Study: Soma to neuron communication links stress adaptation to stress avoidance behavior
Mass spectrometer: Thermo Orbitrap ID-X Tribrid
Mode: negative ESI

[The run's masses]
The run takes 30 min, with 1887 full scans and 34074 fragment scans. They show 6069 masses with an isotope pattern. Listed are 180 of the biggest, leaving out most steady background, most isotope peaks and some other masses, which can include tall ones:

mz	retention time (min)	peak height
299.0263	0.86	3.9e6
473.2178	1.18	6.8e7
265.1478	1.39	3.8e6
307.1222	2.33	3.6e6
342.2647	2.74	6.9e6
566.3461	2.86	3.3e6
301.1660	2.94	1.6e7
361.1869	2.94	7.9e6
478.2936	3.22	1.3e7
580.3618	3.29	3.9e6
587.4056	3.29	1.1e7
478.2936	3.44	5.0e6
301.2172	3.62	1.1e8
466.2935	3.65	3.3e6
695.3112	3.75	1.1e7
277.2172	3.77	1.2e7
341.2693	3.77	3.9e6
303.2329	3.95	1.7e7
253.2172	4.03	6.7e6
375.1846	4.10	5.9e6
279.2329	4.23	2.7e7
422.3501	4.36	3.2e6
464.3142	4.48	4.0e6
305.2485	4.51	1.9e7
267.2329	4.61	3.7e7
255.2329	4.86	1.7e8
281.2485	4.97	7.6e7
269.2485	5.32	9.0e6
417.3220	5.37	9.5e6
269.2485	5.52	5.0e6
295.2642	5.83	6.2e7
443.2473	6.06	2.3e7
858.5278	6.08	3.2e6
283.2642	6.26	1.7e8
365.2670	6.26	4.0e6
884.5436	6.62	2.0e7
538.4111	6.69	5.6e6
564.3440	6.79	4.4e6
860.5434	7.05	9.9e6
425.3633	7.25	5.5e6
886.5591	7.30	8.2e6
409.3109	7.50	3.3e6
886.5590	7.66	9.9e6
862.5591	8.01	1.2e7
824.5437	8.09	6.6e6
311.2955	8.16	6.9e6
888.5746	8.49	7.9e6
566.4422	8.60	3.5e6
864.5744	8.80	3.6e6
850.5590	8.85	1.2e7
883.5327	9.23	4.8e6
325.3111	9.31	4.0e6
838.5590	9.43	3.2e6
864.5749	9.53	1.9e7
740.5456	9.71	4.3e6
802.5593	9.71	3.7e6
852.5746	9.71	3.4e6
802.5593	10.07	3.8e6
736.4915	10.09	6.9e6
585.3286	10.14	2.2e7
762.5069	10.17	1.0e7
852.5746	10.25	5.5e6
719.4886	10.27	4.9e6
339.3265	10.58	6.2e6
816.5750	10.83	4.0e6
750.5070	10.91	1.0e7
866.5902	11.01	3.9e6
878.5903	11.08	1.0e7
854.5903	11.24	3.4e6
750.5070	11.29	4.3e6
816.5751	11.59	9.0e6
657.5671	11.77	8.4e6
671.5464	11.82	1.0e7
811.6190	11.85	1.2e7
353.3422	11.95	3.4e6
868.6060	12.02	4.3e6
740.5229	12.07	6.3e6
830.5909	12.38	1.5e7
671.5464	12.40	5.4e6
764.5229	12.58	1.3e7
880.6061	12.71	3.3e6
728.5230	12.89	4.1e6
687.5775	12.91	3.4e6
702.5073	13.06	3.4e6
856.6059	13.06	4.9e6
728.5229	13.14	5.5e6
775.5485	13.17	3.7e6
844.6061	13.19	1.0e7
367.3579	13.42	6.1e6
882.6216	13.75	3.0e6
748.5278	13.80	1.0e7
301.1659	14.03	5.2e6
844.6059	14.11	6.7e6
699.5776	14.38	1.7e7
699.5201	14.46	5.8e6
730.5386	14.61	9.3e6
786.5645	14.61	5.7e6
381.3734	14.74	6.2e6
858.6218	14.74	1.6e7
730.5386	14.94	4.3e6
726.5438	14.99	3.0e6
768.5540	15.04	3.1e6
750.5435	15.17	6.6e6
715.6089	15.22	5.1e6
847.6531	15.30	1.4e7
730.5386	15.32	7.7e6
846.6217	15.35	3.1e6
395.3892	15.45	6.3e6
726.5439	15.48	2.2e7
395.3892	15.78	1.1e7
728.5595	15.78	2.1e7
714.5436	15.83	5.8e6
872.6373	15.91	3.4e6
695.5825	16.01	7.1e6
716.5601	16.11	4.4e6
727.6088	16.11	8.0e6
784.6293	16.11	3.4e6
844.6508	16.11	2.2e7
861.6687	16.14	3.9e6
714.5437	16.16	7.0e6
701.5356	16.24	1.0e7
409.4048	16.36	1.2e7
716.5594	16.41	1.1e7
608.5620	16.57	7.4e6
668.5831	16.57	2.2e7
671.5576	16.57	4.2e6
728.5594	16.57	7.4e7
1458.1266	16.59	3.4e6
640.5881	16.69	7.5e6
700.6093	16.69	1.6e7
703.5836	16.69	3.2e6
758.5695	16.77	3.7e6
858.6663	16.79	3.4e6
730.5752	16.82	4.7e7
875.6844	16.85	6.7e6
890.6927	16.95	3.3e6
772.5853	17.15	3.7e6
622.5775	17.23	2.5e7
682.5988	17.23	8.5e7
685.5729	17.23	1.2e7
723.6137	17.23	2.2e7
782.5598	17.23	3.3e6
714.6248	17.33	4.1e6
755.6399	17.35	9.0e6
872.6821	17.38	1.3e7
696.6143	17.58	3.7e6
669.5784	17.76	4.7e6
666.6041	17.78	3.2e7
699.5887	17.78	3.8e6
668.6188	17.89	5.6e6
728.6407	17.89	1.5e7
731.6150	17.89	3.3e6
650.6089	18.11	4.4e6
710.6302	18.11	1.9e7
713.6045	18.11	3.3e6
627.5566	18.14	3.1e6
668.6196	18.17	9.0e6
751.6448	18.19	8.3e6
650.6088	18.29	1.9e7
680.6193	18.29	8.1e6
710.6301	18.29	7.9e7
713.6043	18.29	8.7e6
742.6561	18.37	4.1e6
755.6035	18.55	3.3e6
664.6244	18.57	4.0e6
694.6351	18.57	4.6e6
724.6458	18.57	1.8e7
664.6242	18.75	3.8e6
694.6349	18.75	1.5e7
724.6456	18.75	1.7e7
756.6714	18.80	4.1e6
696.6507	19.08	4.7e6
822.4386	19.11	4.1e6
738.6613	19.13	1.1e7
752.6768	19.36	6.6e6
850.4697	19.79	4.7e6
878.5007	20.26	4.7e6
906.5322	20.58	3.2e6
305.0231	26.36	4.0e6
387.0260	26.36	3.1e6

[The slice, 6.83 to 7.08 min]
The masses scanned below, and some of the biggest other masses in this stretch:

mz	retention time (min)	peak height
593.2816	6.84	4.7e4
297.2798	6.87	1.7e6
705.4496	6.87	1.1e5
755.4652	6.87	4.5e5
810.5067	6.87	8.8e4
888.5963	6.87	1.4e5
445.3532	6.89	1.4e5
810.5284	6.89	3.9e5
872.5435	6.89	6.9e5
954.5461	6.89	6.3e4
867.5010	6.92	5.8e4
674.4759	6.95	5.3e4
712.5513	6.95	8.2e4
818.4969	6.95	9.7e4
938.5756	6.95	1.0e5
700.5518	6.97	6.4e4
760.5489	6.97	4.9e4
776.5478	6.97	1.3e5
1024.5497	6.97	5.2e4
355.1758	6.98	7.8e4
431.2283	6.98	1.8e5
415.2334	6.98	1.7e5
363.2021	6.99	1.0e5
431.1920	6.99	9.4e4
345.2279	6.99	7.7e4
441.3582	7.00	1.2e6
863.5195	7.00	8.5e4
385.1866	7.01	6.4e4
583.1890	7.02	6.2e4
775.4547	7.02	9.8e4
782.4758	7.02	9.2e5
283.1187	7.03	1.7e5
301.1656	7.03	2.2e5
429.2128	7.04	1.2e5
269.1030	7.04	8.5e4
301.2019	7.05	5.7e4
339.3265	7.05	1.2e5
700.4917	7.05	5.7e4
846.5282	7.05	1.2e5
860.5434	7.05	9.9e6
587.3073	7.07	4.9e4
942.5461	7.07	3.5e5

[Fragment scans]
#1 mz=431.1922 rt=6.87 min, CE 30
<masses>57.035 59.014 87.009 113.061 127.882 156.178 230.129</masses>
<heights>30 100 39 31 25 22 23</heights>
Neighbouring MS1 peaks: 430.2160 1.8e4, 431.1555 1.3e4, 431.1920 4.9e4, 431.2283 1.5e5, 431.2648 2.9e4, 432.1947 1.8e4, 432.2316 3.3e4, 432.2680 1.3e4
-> Ion formula C20H31O10-; adduct and structure open.
Annotated peaks:
m/z 57.035 C3H5O-
m/z 59.014 C2H3O2-
m/z 87.009 C3H3O3-
m/z 113.061 C6H9O2-

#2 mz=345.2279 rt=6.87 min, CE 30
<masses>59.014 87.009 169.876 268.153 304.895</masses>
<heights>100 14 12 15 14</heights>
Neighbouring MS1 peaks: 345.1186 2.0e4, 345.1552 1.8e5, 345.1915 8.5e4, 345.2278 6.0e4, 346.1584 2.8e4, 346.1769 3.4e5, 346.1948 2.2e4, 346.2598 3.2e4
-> Ion formula C18H33O6-; adduct and structure open.
Annotated peaks:
m/z 59.014 C2H3O2-
m/z 87.009 C3H3O3-

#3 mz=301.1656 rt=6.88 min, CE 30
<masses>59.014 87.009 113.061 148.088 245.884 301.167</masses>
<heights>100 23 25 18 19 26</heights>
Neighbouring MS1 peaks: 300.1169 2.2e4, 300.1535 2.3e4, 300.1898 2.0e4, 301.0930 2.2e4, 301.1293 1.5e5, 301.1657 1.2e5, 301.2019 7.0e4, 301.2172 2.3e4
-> Ion formula C15H25O6-; adduct and structure open.
Annotated peaks:
m/z 59.014 C2H3O2-
m/z 87.009 C3H3O3-
m/z 113.061 C6H9O2- loss of C9H16O4
m/z 301.167 C15H25O6- (precursor)

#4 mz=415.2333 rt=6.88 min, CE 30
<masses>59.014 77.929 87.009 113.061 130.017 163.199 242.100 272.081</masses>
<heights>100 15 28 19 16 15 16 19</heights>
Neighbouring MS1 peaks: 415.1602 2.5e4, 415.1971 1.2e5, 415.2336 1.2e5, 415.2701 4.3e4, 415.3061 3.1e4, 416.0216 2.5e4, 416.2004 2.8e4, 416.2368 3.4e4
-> Ion formula C21H35O8-; adduct and structure open.
Annotated peaks:
m/z 59.014 C2H3O2-
m/z 87.009 C3H3O3-
m/z 113.061 C6H9O2-

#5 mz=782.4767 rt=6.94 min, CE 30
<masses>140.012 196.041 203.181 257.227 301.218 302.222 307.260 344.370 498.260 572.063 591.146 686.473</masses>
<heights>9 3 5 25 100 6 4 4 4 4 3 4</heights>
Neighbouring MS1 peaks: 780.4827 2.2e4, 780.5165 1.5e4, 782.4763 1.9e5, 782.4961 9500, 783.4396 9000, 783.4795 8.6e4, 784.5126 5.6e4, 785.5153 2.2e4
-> The fragments point to phosphatidylethanolamine: PE 20:5_20:5, C45H70NO8P, [M-H]-.
Annotated peaks:
m/z 140.012 C2H7NO4P-
m/z 203.181 C15H23-
m/z 257.227 C19H29-
m/z 301.218 C20H29O2-

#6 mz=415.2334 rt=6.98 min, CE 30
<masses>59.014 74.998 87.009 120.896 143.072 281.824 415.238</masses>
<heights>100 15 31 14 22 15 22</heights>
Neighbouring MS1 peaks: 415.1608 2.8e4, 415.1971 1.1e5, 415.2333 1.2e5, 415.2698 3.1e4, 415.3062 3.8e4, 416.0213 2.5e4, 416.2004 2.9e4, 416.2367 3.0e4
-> Ion formula C21H35O8-; adduct and structure open.
Annotated peaks:
m/z 59.014 C2H3O2-
m/z 87.009 C3H3O3-
m/z 143.072 C7H11O3-
m/z 415.238 C21H35O8- (precursor)

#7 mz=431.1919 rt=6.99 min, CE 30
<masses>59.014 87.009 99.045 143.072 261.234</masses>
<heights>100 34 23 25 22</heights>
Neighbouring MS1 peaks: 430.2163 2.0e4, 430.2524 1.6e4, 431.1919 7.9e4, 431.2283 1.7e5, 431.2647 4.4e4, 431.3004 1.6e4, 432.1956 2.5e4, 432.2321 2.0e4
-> Ion formula C20H31O10-; adduct and structure open.
Annotated peaks:
m/z 59.014 C2H3O2-
m/z 87.009 C3H3O3-
m/z 99.045 C5H7O2-
m/z 143.072 C7H11O3-

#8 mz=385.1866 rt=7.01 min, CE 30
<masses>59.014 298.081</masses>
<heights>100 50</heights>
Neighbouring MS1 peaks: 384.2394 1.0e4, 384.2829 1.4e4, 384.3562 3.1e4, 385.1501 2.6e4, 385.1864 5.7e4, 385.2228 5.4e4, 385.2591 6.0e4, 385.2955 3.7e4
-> Tentative composition C19H29O8-. This scan alone may not settle the call. The spectrum may be mixed.
Annotated peaks:
m/z 59.014 C2H3O2-

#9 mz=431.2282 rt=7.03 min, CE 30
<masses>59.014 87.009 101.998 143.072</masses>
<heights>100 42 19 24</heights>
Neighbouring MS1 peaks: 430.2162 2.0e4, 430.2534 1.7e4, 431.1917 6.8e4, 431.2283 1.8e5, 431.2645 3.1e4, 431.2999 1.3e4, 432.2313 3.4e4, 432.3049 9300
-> Tentative composition C21H35O9-.
Annotated peaks:
m/z 59.014 C2H3O2-
m/z 87.009 C3H3O3-
m/z 143.072 C7H11O3-

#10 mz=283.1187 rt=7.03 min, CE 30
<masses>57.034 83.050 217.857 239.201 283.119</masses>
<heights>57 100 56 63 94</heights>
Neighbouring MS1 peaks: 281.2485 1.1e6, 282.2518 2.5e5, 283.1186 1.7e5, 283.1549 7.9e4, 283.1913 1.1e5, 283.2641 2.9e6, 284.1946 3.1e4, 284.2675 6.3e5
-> Tentative composition C14H19O6-. The spectrum may be mixed.
Annotated peaks:
m/z 57.034 C3H5O-
m/z 83.050 C5H7O-
m/z 283.119 C14H19O6- (precursor)

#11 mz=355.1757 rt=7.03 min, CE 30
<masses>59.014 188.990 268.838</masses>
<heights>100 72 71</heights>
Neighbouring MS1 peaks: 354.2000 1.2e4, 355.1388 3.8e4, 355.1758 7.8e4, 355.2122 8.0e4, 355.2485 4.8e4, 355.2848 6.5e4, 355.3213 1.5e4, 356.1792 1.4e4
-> Tentative composition C18H27O7-. This scan alone may not settle the call. The spectrum may be mixed.

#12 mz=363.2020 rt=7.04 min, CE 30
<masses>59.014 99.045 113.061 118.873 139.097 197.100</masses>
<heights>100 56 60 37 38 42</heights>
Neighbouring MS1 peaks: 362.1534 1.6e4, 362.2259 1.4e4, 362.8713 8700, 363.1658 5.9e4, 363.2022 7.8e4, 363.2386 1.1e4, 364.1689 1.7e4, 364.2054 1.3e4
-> Tentative composition C17H31O8-. The spectrum may be mixed.
Annotated peaks:
m/z 59.014 C2H3O2-
m/z 99.045 C5H7O2-
m/z 113.061 C6H9O2-

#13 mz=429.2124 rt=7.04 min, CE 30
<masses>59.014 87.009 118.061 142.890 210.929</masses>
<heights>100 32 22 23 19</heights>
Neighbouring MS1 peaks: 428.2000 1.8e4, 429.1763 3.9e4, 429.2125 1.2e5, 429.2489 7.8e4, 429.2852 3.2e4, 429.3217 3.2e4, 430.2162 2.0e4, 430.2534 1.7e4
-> Tentative composition C21H33O9-. This scan alone may not settle the call. The spectrum may be mixed.
Annotated peaks:
m/z 59.014 C2H3O2-
m/z 87.009 C3H3O3-

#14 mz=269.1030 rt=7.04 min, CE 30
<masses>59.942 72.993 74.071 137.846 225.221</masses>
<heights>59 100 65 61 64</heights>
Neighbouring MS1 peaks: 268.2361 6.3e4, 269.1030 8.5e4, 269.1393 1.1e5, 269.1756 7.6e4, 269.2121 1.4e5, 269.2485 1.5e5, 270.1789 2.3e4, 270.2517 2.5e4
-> Tentative composition C13H17O6-. This scan alone may not settle the call. The spectrum may be mixed.

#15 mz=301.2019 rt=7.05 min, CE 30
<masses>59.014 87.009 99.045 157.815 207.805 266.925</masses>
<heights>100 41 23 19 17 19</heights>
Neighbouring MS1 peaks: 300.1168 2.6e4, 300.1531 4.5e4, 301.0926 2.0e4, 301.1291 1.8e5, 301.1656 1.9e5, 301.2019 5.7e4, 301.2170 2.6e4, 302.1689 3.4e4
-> Tentative composition C16H29O5-. The spectrum may be mixed.
Annotated peaks:
m/z 59.014 C2H3O2-
m/z 87.009 C3H3O3-
m/z 99.045 C5H7O2-

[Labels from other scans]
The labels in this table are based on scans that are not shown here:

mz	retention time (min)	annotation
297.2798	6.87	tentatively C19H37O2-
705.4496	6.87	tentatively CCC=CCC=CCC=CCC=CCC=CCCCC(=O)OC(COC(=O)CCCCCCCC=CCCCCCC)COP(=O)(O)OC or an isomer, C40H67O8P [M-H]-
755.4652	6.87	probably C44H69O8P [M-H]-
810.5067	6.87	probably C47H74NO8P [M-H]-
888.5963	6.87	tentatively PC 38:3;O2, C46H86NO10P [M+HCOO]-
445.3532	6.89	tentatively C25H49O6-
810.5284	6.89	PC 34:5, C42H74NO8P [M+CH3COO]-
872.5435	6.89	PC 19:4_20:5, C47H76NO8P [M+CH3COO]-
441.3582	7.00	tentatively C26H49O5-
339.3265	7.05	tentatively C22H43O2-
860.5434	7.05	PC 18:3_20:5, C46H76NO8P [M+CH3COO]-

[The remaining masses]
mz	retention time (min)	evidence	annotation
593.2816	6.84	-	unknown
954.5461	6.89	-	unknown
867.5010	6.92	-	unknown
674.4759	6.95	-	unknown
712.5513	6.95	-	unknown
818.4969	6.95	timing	probably [M-H+HCOONa]- of the molecule that gives 810.5284 (PC 34:5)
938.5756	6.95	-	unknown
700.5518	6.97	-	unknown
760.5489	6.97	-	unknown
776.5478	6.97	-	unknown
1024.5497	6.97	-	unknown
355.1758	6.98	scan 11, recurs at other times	tentatively C18H27O7- (the spectrum may be mixed) (perhaps background, or a peak's tail)
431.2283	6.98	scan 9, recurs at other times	tentatively C21H35O9- (perhaps background, or a peak's tail)
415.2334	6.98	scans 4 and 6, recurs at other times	C21H35O8- (perhaps background, or a peak's tail)
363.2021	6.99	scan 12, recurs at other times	tentatively C17H31O8- (the spectrum may be mixed) (perhaps background, or a peak's tail)
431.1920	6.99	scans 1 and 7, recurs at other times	C20H31O10- (perhaps background, or a peak's tail)
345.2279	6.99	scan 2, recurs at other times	C18H33O6- (perhaps background, or a peak's tail)
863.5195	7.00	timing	probably [M+NO3]- of the molecule that gives 860.5434 (PC 18:3_20:5)
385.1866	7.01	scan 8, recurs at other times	tentatively C19H29O8- (the spectrum may be mixed) (perhaps background, or a peak's tail)
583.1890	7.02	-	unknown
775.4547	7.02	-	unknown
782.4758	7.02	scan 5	PE 20:5_20:5, C45H70NO8P [M-H]-
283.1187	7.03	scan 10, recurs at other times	tentatively C14H19O6- (the spectrum may be mixed) (perhaps background, or a peak's tail)
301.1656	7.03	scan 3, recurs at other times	C15H25O6- (perhaps background, or a peak's tail)
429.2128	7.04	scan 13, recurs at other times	tentatively C21H33O9- (the spectrum may be mixed) (perhaps background, or a peak's tail)
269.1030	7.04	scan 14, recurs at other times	tentatively C13H17O6- (the spectrum may be mixed) (perhaps background, or a peak's tail)
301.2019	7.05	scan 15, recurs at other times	tentatively C16H29O5- (the spectrum may be mixed) (perhaps background, or a peak's tail)
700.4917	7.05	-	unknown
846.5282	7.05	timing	probably [M+HCOO]- of the molecule that gives 860.5434 (PC 18:3_20:5)
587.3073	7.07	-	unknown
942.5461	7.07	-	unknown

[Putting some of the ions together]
- At 6.89 min, 2 masses probably come from one molecule, PC 34:5 (C42H74NO8P): 810.5284 [M+CH3COO]- and 818.4969 [M-H+HCOONa]-.
- At 7.05 min, 3 masses probably come from one molecule, PC 18:3_20:5 (C46H76NO8P): 860.5434 [M+CH3COO]-, 846.5282 [M+HCOO]- and 863.5195 [M+NO3]-.